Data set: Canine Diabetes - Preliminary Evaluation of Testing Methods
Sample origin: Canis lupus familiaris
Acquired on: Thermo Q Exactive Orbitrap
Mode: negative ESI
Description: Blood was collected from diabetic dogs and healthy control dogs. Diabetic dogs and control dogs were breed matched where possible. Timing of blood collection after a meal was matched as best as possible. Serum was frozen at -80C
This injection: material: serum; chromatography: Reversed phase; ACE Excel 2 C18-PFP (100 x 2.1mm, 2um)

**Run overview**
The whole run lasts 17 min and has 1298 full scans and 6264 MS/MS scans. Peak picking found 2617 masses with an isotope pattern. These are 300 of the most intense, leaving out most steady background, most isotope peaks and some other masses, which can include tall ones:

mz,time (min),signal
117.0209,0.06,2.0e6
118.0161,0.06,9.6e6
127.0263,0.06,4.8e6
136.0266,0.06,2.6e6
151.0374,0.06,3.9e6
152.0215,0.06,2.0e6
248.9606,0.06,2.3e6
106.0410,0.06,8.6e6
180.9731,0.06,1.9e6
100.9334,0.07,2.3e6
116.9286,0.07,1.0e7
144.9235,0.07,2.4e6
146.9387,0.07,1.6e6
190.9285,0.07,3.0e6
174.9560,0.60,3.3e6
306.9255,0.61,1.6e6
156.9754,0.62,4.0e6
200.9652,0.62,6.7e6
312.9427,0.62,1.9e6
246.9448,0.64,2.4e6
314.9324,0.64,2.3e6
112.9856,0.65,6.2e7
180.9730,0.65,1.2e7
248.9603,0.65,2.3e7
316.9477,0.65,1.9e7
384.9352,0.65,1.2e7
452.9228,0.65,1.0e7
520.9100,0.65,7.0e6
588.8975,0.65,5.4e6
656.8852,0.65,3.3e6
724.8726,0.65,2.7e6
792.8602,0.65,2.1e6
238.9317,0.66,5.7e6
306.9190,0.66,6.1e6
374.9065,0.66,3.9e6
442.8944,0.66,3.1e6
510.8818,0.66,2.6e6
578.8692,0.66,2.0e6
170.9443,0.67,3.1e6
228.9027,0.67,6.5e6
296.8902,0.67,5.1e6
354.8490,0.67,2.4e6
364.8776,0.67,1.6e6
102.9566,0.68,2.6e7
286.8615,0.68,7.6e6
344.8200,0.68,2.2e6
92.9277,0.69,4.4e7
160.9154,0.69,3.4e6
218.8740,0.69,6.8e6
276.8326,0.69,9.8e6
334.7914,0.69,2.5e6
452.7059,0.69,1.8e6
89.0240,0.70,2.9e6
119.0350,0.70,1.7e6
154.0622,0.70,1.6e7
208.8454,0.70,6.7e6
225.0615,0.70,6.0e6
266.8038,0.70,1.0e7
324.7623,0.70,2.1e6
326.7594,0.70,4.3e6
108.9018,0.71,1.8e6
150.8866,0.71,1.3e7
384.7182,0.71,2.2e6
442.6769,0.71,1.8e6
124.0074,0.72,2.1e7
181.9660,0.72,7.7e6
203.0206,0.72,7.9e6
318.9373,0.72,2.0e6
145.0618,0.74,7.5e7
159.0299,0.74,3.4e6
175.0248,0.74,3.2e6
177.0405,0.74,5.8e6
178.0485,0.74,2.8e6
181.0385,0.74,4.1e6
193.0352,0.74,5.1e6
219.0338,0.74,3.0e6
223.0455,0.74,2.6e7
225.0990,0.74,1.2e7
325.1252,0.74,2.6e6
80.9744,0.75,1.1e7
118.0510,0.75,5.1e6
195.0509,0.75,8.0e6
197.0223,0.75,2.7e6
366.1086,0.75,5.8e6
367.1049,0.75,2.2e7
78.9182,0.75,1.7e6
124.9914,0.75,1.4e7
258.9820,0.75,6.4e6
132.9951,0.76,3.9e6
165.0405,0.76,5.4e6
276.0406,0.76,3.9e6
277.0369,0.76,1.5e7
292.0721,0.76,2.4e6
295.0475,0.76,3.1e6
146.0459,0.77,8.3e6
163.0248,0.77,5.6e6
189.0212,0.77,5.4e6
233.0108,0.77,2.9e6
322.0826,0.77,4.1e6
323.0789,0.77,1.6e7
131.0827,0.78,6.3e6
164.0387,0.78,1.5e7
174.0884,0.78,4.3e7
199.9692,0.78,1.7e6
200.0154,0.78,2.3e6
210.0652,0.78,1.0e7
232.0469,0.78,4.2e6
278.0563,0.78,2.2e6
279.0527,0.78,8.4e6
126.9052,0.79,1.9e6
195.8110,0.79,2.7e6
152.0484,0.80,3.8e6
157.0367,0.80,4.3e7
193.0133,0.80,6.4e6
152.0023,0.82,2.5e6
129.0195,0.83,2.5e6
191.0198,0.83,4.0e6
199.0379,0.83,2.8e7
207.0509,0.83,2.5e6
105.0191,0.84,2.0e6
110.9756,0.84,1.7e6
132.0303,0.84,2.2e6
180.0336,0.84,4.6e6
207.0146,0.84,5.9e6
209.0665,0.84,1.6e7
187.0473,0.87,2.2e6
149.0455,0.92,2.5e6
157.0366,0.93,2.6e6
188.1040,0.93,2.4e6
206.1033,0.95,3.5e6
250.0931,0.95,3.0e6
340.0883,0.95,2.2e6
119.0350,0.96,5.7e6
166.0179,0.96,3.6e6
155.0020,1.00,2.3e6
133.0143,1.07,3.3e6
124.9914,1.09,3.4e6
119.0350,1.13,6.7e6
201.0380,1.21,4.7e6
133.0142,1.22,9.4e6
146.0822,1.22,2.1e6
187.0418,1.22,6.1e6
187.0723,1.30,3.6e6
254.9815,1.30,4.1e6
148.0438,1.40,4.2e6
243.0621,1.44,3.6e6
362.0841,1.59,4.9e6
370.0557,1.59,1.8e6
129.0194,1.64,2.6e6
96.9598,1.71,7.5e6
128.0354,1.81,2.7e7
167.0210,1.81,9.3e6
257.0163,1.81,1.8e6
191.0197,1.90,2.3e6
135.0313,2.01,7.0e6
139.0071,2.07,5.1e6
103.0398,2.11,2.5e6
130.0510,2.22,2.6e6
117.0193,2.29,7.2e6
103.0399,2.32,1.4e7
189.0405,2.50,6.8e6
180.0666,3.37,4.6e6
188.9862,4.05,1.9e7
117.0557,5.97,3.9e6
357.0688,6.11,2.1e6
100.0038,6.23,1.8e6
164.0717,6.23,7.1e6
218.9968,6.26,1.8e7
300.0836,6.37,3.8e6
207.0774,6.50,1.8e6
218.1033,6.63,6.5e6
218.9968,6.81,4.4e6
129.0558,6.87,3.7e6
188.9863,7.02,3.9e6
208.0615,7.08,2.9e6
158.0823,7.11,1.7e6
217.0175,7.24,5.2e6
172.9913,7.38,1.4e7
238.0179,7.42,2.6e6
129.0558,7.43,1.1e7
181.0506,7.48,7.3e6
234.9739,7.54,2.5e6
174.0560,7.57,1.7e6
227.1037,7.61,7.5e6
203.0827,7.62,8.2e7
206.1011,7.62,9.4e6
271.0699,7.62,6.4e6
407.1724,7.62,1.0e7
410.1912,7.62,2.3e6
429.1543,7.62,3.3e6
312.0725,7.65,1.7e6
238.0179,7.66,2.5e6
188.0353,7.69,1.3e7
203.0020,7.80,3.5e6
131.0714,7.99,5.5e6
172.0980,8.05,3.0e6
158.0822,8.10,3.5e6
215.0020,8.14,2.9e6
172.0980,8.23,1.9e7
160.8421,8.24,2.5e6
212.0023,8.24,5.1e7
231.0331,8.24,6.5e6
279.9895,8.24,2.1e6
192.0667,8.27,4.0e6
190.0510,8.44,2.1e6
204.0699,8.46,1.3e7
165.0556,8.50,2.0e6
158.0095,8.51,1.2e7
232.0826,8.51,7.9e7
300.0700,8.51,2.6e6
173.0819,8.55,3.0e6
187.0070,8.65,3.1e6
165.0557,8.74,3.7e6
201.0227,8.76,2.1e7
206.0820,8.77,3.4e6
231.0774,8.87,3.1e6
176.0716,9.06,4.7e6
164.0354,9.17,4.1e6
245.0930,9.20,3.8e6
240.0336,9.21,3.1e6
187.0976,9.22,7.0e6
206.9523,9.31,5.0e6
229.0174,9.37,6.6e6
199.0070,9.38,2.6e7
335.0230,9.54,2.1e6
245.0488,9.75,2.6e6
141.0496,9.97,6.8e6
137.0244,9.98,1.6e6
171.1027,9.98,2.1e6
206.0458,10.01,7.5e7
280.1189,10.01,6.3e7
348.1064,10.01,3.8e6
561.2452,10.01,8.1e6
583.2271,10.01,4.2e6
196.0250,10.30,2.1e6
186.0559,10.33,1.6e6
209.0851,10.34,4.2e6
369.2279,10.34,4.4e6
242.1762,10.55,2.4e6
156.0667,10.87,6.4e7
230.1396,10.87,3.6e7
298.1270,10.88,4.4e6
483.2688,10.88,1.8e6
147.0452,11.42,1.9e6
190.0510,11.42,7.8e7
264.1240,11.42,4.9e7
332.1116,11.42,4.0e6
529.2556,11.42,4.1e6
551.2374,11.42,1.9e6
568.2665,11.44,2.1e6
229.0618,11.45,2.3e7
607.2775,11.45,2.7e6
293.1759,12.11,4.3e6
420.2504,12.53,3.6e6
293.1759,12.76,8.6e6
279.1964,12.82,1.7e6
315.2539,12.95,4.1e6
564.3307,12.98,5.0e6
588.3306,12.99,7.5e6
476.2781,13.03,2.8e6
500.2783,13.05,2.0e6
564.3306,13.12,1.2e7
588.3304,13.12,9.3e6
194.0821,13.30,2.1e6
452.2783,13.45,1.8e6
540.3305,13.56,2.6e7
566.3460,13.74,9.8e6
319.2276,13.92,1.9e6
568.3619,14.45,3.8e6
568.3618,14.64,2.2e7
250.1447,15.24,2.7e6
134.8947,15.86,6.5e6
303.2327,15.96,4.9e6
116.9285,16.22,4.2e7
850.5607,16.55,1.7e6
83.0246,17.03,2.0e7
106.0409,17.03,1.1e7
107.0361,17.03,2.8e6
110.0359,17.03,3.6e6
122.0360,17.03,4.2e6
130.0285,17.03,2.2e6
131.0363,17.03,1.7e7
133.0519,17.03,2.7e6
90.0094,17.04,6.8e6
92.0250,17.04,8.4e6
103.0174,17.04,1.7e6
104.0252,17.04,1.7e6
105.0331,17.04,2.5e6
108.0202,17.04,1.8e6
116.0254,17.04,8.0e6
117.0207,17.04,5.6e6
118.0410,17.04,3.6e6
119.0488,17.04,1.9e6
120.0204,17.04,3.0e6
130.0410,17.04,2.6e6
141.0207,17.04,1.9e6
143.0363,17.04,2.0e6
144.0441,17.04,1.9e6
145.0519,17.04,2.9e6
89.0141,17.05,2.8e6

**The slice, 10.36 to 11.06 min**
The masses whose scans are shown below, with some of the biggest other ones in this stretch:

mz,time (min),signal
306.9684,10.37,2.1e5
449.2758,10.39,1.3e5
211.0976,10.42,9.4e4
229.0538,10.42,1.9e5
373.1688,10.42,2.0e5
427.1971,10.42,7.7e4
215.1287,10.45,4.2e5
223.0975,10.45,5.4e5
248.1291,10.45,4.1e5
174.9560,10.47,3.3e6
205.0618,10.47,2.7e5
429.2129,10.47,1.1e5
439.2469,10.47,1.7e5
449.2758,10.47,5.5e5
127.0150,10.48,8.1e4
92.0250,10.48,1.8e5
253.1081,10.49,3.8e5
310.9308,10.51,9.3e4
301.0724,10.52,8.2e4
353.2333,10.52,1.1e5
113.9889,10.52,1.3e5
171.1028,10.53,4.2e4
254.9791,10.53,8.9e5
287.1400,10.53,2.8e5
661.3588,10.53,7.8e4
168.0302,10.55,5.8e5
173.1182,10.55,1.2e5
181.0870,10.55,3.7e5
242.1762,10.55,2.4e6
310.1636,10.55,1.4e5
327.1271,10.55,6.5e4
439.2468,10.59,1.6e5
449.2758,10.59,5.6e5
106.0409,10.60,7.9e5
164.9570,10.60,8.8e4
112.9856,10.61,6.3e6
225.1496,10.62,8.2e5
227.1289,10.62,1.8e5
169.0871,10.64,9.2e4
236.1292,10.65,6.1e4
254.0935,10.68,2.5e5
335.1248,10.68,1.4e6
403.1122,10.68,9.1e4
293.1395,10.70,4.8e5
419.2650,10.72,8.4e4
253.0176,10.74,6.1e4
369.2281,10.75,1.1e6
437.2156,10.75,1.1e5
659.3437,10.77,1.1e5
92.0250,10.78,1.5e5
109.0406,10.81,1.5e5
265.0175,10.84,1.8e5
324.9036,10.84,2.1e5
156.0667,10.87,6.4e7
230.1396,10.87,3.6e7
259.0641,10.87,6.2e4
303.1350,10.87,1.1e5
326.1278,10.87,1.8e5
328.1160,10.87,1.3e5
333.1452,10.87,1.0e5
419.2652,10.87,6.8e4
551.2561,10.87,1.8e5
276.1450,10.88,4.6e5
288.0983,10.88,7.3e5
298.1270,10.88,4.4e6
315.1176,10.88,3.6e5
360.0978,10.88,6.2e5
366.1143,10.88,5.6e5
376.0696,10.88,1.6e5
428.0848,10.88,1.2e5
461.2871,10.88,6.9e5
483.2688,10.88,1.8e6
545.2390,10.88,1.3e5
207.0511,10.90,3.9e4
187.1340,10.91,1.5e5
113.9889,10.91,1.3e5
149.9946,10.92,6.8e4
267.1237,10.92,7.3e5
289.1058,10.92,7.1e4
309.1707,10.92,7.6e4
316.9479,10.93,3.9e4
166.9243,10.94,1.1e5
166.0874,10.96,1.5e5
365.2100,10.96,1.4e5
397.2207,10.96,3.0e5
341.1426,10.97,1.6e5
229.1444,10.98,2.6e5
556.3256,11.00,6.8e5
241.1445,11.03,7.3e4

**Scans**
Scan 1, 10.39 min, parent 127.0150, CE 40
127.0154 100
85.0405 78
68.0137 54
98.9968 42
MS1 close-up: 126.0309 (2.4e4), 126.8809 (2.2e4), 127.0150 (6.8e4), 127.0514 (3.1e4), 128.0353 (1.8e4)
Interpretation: Ion C4H3N2O3-, likely [M-H]- of C4H4N2O3; structure open. The spectrum may be mixed.
Peak assignments: 68.0137 C3H2NO- (CHNO2 lost); 98.9968 C3HNO3-•; 127.0154 precursor

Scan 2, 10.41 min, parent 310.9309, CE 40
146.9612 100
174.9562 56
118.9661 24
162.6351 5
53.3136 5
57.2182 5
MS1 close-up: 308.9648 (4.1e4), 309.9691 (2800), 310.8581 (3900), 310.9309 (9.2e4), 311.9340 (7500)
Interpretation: Reads as inorganic or metal-containing ion.

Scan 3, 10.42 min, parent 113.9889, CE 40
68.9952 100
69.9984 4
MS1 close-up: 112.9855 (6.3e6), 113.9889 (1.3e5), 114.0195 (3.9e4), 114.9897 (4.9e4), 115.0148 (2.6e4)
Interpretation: [M-H]- of C2HF3O2, probably Trifluoroacetic acid, O=C(O)C(F)(F)F. Likely class: Carboxylic acids and derivatives. What was isolated is the M+1 isotope of that ion.

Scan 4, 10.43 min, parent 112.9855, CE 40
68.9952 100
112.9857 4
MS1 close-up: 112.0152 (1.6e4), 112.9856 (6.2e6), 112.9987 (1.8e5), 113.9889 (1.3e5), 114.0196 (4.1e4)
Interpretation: [M-H]- of C2HF3O2, probably Trifluoroacetic acid, O=C(O)C(F)(F)F. Likely class: Carboxylic acids and derivatives.
Peak assignments: 68.9952 CF3- (CO2 lost); 112.9857 precursor
Ranked candidates for C2HF3O2 [M-H]-: Trifluoroacetic acid, O=C(O)C(F)(F)F (81%); other (19%)

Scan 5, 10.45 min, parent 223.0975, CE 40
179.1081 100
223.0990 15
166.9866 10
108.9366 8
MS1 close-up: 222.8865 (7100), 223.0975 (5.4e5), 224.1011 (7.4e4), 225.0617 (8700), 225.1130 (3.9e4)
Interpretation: Ion C12H15O4-, likely [M-H]- of C12H16O4; structure open.
Peak assignments: 179.1081 C11H15O2- (CO2 lost); 223.0990 precursor
Ranked candidates for C12H16O4 [M-H]-: Olivetolcarboxylic acid, CCCCCc1cc(O)cc(O)c1C(=O)O (30%); other (70%)

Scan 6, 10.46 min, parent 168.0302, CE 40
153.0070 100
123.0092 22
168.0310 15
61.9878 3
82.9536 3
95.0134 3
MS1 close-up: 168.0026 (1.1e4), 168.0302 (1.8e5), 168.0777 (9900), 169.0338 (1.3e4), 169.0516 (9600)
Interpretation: Ion C7H6NO4-, likely [M-H]- of C7H7NO4; structure open.
Ranked candidates for C7H7NO4 [M-H]-: 2-Methoxy-4-nitrophenol, COc1cc([N+](=O)[O-])ccc1O (8%); 2-Methoxy-5-nitrophenol, COc1ccc([N+](=O)[O-])cc1O (7%); other (85%)

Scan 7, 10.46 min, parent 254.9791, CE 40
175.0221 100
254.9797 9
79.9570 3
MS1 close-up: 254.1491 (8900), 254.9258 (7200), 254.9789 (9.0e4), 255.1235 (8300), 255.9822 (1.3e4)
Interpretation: Ion C10H7O4S2-, likely [M-H]- of C10H8O4S2; structure open. Likely class: Naphthalenes.
Peak assignments: 175.0221 C10H7OS- (SO3 lost); 254.9797 precursor
Ranked candidates for C10H8O4S2 [M-H]-: 2-hydroxy-8-sulfanylnaphthalene-1-sulfonic acid, O=S(=O)(O)c1c(O)ccc2cccc(S)c12 (6%); O=S(=O)(O)Oc1ccc2ccc(S)cc2c1 (in silico) (5%); naphthalen-1-ylsulfanyl hydrogen sulfate, O=S(=O)(O)OSc1cccc2ccccc12 (3%); other (86%)

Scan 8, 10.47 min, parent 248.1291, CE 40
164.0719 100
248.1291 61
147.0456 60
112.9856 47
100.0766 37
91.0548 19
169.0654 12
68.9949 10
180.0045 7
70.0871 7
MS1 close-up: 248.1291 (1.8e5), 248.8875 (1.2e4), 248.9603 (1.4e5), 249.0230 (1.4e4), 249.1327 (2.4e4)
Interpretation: Ion formula C14H18NO3-; adduct and structure open. Likely class: Carboxylic acids and derivatives.
Peak assignments: 91.0548 C7H7- (C7H11NO3 lost); 100.0766 C5H10NO- (C9H8O2 lost); 147.0456 C9H7O2- (C5H11NO lost); 164.0719 C9H10NO2- (C5H8O lost); 169.0654 C12H9O-; 248.1291 precursor

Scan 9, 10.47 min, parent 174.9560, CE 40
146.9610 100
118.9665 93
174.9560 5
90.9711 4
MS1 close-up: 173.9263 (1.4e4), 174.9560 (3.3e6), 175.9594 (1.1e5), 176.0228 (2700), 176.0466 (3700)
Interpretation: Likely calcium adduct ion: CaC3H3O6-.

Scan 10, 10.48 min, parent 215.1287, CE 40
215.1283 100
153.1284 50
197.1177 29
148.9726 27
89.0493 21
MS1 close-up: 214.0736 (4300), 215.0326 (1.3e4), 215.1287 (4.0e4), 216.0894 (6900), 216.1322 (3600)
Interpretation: Tentatively Undecanedioic acid, O=C(O)CCCCCCCCCC(=O)O or a related isomer (C11H20O4, [M-H]-).
Peak assignments: 153.1284 C10H17O- (CH2O3 lost); 197.1177 C11H17O3- (H2O lost); 215.1283 precursor
Ranked candidates for C11H20O4 [M-H]-: Undecanedioic acid, O=C(O)CCCCCCCCCC(=O)O (48%); other (52%)

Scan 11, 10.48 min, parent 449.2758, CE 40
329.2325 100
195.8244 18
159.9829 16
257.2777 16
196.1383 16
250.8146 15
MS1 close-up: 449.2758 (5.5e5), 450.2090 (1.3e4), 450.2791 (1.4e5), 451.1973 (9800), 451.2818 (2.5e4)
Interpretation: Tentative composition C22H41O9-. This scan alone may not settle the call.
Peak assignments: 329.2325 C18H33O5- (C4H8O4 lost)

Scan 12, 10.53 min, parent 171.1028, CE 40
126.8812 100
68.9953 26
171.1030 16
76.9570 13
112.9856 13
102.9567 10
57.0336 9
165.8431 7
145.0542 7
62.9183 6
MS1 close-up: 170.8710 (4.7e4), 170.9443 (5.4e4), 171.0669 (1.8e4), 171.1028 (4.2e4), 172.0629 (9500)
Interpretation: Tentative composition C9H15O3-. May be an in-source fragment. Some main peaks are unassigned, so the spectrum may be mixed. The spectrum may be mixed.

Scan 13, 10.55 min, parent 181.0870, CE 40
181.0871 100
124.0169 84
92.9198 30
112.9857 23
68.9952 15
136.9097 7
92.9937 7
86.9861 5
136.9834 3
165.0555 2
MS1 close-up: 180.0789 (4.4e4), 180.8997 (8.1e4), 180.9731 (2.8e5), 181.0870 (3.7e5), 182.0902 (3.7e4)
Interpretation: Ion C10H13O3-, likely [M-H]- of C10H14O3; structure open. Likely class: Benzene and substituted derivatives.
Peak assignments: 124.0169 C6H4O3-•; 181.0871 precursor

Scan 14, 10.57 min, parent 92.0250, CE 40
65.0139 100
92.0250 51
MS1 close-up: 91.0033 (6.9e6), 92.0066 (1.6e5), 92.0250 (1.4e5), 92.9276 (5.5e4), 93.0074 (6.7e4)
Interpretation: Ion C4H2N3-, likely [M-H]- of C4H3N3; structure open.
Peak assignments: 65.0139 C3HN2- (HCN lost); 92.0250 precursor

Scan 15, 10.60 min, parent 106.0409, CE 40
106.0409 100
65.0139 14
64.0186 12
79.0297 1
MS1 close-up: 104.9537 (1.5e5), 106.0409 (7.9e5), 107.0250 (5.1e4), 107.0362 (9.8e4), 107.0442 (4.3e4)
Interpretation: Ion C5H4N3-, likely [M-H]- of C5H5N3; structure open.
Peak assignments: 64.0186 C4H2N- (CH2N2 lost); 65.0139 C3HN2- (C2H3N lost); 79.0297 C4H3N2- (HCN lost); 106.0409 precursor
Ranked candidates for C5H5N3 [M-H]-: 2-(1-aminoethylidene)propanedinitrile, CC(N)=C(C#N)C#N (6%); CC(CC#N)=NC#N (in silico) (5%); other (89%)

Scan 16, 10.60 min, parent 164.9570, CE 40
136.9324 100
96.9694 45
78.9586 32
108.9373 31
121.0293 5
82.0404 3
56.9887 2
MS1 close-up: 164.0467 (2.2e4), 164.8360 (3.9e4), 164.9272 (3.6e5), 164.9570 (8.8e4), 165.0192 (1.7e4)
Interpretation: Reads as inorganic or metal-containing ion. The spectrum may be mixed.

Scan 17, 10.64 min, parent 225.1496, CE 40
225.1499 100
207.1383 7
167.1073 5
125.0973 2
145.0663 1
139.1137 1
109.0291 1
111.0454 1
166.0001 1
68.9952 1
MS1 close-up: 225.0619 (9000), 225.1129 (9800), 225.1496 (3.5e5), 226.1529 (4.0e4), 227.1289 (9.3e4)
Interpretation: Ion C13H21O3-, likely [M-H]- of C13H22O3; structure open.
Peak assignments: 109.0291 C6H5O2- (C7H16O lost); 111.0454 C6H7O2- (C7H14O lost); 125.0973 C8H13O- (C5H8O2 lost); 139.1137 C9H15O- (C4H6O2 lost); 145.0663 C10H9O-; 167.1073 C10H15O2- (C3H6O lost); 207.1383 C13H19O2- (H2O lost); 225.1499 precursor

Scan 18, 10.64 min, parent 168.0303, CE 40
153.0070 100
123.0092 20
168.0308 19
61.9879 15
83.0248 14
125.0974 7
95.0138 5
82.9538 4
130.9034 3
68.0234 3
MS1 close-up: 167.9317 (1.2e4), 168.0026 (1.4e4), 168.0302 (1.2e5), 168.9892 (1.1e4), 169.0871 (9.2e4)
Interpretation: Ion formula C7H6NO4-; adduct and structure open.
Peak assignments: 95.0138 C5H3O2- (C2H3NO2 lost); 168.0308 precursor

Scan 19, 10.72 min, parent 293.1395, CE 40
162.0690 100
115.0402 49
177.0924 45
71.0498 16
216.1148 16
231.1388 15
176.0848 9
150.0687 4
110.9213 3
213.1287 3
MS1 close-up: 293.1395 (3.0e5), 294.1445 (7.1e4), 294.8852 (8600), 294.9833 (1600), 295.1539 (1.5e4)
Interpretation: Ion formula C16H21O5-; adduct and structure open.
Peak assignments: 71.0498 C4H7O-; 115.0402 C5H7O3- (C11H14O2 lost); 162.0690 C10H10O2-•; 177.0924 C11H13O2- (C5H8O3 lost); 216.1148 C14H16O2-•; 231.1388 C15H19O2- (CH2O3 lost)

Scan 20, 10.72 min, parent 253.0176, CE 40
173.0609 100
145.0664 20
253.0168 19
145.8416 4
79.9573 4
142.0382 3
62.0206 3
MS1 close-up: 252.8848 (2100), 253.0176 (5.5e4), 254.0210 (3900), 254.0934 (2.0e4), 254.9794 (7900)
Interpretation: Ion C11H9O5S-, likely [M-H]- of C11H10O5S; structure open.
Peak assignments: 145.0664 C10H9O- (CO4S lost); 173.0609 C11H9O2- (SO3 lost); 253.0168 precursor

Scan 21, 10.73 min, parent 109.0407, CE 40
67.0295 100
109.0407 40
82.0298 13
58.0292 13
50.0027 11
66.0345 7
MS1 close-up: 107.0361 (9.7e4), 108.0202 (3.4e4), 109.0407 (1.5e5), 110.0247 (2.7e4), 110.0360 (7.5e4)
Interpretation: Ion C5H5N2O-, likely [M-H]- of C5H6N2O; structure open.
Peak assignments: 50.0027 C3N- (C2H5NO lost); 66.0345 C4H4N- (HNCO lost); 67.0295 C3H3N2- (C2H2O lost); 82.0298 C4H4NO- (HCN lost); 109.0407 precursor
Ranked candidates for C5H6N2O [M-H]-: N-[(Z)-2-cyanoethenyl]acetamide, CC(=O)NC=CC#N (31%); N-(1-cyanoethenyl)acetamide, C=C(C#N)NC(C)=O (12%); 1-Acetylimidazole, CC(=O)n1ccnc1 (4%); other (53%)

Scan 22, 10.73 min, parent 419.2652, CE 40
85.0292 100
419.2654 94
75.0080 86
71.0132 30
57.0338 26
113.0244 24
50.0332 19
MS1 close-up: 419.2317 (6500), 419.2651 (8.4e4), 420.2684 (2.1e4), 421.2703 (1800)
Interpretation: Unknown.

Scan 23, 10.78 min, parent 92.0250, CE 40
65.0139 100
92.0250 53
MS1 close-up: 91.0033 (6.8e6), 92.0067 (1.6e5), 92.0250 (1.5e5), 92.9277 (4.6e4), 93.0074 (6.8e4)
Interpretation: Ion C4H2N3-, likely [M-H]- of C4H3N3; structure open.
Peak assignments: 65.0139 C3HN2- (HCN lost); 92.0250 precursor
Ranked candidates for C4H3N3 [M-H]-: 2-(aminomethylidene)propanedinitrile, N#CC(C#N)=CN (29%); 2-aminobut-2-enedinitrile, N#CC=C(N)C#N (5%); 1H-pyrazole-4-carbonitrile, N#Cc1cn[nH]c1 (4%); other (62%)

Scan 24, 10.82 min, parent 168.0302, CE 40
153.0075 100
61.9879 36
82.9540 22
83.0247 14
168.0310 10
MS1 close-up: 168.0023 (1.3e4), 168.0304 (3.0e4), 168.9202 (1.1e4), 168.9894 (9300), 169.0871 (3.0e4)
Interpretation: Ion formula C7H6NO4-; adduct and structure open.

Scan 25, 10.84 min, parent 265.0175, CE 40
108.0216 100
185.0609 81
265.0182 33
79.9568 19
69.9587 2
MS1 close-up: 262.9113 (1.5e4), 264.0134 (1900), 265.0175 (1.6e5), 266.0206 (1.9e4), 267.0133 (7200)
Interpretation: Ion C12H9O5S-, likely [M-H]- of C12H10O5S; structure open.
Peak assignments: 108.0216 C6H4O2-•; 185.0609 C12H9O2- (SO3 lost); 265.0182 precursor

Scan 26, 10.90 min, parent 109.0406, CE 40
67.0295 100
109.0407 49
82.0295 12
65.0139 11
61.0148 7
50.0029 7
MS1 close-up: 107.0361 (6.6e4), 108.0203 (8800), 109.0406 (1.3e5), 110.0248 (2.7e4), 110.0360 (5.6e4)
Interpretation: Ion C5H5N2O-, likely [M-H]- of C5H6N2O; structure open.
Peak assignments: 50.0029 C3N- (C2H5NO lost); 65.0139 C3HN2- (C2H4O lost); 67.0295 C3H3N2- (C2H2O lost); 82.0295 C4H4NO- (HCN lost); 109.0407 precursor
Ranked candidates for C5H6N2O [M-H]-: N-[(Z)-2-cyanoethenyl]acetamide, CC(=O)NC=CC#N (30%); N-(1-cyanoethenyl)acetamide, C=C(C#N)NC(C)=O (12%); 1-Acetylimidazole, CC(=O)n1ccnc1 (4%); other (54%)

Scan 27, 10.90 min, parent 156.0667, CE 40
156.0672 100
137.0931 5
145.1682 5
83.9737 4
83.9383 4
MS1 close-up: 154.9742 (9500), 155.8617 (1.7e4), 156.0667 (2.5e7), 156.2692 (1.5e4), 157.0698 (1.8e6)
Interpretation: Tentative composition C7H10NO3-.

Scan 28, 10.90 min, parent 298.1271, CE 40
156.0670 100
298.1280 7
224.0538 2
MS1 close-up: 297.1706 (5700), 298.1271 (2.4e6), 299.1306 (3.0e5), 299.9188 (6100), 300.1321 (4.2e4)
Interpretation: Ion C12H21NNaO6-, likely [M-H+HCOONa]- of C11H21NO4; structure open. This ion alone may not settle the call.
Peak assignments: 156.0670 C7H10NO3- (C5H11NaO3 lost); 298.1280 precursor

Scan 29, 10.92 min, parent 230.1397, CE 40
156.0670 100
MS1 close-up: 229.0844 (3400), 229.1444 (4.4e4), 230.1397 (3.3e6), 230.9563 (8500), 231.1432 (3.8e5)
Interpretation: Comes out with scan 28, and the two masses fit one molecule, C11H21NO4, as [M-H+HCOONa]- there and [M-H]- here. That would make the ion C11H20NO4-.
Peak assignments: 156.0670 C7H10NO3- (C4H10O lost)
Ranked candidates for C11H21NO4 [M-H]-: CC(C)CC(NC(=O)OC(C)(C)C)C(=O)O (24%); Boc-isoleucine, CCC(C)C(NC(=O)OC(C)(C)C)C(=O)O (6%); CC(C)(C)OC(=O)NC(C(=O)O)C(C)(C)C (5%); other (65%)

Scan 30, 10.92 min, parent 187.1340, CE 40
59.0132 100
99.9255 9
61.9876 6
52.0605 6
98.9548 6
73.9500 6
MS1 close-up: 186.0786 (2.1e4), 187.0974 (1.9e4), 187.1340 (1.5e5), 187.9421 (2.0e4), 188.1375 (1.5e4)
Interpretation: Ion formula C10H19O3-; adduct and structure open.
Peak assignments: 59.0132 C2H3O2- (C8H16O lost)

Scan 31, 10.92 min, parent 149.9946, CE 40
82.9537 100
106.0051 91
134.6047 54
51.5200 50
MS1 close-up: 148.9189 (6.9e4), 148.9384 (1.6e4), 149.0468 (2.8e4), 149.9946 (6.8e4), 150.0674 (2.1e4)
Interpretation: Reads as inorganic or metal-containing ion. This scan alone may not settle the call.

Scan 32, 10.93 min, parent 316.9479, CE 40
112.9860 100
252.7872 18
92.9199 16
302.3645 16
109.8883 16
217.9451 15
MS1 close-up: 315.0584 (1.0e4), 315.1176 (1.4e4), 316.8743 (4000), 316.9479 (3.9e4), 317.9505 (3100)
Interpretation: Reads as inorganic or metal-containing ion.

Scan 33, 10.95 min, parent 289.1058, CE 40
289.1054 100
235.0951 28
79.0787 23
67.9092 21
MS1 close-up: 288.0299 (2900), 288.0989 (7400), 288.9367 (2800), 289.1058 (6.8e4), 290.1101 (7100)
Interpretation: Ion formula C14H18NaO5-; adduct and structure open. This ion alone may not settle the call.

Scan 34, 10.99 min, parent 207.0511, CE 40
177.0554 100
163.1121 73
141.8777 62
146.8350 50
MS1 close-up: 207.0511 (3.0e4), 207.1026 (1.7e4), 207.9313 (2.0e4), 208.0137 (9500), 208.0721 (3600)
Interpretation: Ion formula C7H11O7-; adduct and structure open. This scan alone may not settle the call.

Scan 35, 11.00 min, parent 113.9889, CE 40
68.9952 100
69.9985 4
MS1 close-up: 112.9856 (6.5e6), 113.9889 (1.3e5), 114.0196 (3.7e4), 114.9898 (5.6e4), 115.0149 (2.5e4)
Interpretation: [M-H]- of C2HF3O2, probably Trifluoroacetic acid, O=C(O)C(F)(F)F. Likely class: Carboxylic acids and derivatives. What was isolated is the M+1 isotope of that ion.

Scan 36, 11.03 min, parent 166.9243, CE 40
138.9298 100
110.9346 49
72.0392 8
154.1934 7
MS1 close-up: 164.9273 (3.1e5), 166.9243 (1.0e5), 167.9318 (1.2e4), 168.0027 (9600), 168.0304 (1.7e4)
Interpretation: Reads as inorganic or metal-containing ion.

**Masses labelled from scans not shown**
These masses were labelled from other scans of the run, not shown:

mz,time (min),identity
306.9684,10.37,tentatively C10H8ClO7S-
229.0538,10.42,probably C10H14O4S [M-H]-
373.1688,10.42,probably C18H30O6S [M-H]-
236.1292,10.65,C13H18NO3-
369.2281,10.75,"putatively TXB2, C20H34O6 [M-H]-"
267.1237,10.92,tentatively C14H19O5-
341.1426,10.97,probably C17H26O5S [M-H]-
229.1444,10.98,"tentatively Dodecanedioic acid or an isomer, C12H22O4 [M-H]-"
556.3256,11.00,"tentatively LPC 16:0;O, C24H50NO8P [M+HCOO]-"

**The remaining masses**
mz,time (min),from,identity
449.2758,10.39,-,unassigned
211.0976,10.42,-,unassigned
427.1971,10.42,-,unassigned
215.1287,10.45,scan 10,"tentatively Undecanedioic acid or an isomer, C11H20O4 [M-H]-"
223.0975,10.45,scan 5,probably C12H16O4 [M-H]-
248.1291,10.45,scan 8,C14H18NO3-
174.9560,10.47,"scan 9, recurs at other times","probably a calcium adduct ion (perhaps background, or a peak's tail)"
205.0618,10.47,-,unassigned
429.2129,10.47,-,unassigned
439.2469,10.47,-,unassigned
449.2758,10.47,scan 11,tentatively C22H41O9-
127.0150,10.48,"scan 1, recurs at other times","probably C4H4N2O3 [M-H]- (the spectrum may be mixed) (perhaps background, or a peak's tail)"
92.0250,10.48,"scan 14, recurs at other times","probably C4H3N3 [M-H]- (perhaps background, or a peak's tail)"
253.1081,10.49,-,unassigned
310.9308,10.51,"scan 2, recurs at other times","probably an inorganic or metal-containing ion (perhaps background, or a peak's tail)"
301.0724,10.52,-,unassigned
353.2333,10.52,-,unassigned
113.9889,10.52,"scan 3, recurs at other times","perhaps an isotope peak of C2F3O2- (perhaps background, or a peak's tail)"
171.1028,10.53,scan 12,tentatively C9H15O3- (the spectrum may be mixed)
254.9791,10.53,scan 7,probably C10H8O4S2 [M-H]-
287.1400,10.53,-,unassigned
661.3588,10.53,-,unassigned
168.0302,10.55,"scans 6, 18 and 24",probably C7H7NO4 [M-H]-
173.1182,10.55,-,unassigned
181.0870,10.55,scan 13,probably C10H14O3 [M-H]-
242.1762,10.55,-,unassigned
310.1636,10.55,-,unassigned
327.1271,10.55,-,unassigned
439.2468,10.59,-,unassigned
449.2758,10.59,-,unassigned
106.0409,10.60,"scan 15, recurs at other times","probably C5H5N3 [M-H]- (perhaps background, or a peak's tail)"
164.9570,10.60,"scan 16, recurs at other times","probably an inorganic or metal-containing ion (perhaps background, or a peak's tail)"
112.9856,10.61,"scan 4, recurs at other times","likely Trifluoroacetic acid, C2HF3O2 [M-H]-, usually a lab contaminant (perhaps background, or a peak's tail)"
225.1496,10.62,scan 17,probably C13H22O3 [M-H]-
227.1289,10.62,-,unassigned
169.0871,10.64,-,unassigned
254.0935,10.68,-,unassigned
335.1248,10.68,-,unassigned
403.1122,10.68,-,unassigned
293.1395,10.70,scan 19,C16H21O5-
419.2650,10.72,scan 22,unassigned
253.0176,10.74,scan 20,probably C11H10O5S [M-H]-
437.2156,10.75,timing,probably [M-H+HCOONa]- of the molecule that gives 369.2281 (putatively TXB2)
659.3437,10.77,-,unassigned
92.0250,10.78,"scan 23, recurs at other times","probably C4H3N3 [M-H]- (perhaps background, or a peak's tail)"
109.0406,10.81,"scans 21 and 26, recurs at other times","probably C5H6N2O [M-H]- (perhaps background, or a peak's tail)"
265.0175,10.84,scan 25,probably C12H10O5S [M-H]-
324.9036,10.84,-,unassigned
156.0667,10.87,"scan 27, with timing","C7H10NO3-, probably an in-source fragment of the molecule that gives 230.1396 (C11H21NO4)"
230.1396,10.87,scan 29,probably C11H21NO4 [M-H]-
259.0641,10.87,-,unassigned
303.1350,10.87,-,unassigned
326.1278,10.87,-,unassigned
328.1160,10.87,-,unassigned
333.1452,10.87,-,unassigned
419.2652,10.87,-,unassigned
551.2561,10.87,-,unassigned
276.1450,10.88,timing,probably [M+HCOO]- of the molecule that gives 230.1396 (C11H21NO4)
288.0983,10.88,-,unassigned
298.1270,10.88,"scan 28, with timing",probably [M-H+HCOONa]- of the molecule that gives 230.1396 (C11H21NO4)
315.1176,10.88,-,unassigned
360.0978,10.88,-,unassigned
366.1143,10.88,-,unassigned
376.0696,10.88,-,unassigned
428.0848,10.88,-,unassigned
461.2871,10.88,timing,probably [2M-H]- of the molecule that gives 230.1396 (C11H21NO4)
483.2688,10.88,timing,probably [2M+Na-2H]- of the molecule that gives 230.1396 (C11H21NO4)
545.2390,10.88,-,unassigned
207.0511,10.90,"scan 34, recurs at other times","probably C7H11O7- (perhaps background, or a peak's tail)"
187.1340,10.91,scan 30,C10H19O3-
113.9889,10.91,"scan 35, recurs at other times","perhaps an isotope peak of C2F3O2- (perhaps background, or a peak's tail)"
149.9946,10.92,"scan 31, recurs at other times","probably an inorganic or metal-containing ion (perhaps background, or a peak's tail)"
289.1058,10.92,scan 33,probably C14H18NaO5-
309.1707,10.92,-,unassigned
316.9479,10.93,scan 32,probably an inorganic or metal-containing ion
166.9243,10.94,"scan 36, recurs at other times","probably an inorganic or metal-containing ion (perhaps background, or a peak's tail)"
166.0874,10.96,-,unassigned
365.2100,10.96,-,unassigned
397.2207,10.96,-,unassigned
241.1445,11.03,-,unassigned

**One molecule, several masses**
- At 10.75 min, 2 masses probably come from one molecule, putatively TXB2 (C20H34O6): 369.2281 [M-H]- and 437.2156 [M-H+HCOONa]-.
- At 10.87 min, 6 masses probably come from one molecule, C11H21NO4: 230.1396 [M-H]-, 276.1450 [M+HCOO]-, 298.1270 [M-H+HCOONa]-, 461.2871 [2M-H]-, 483.2688 [2M+Na-2H]- and 156.0667 fragment.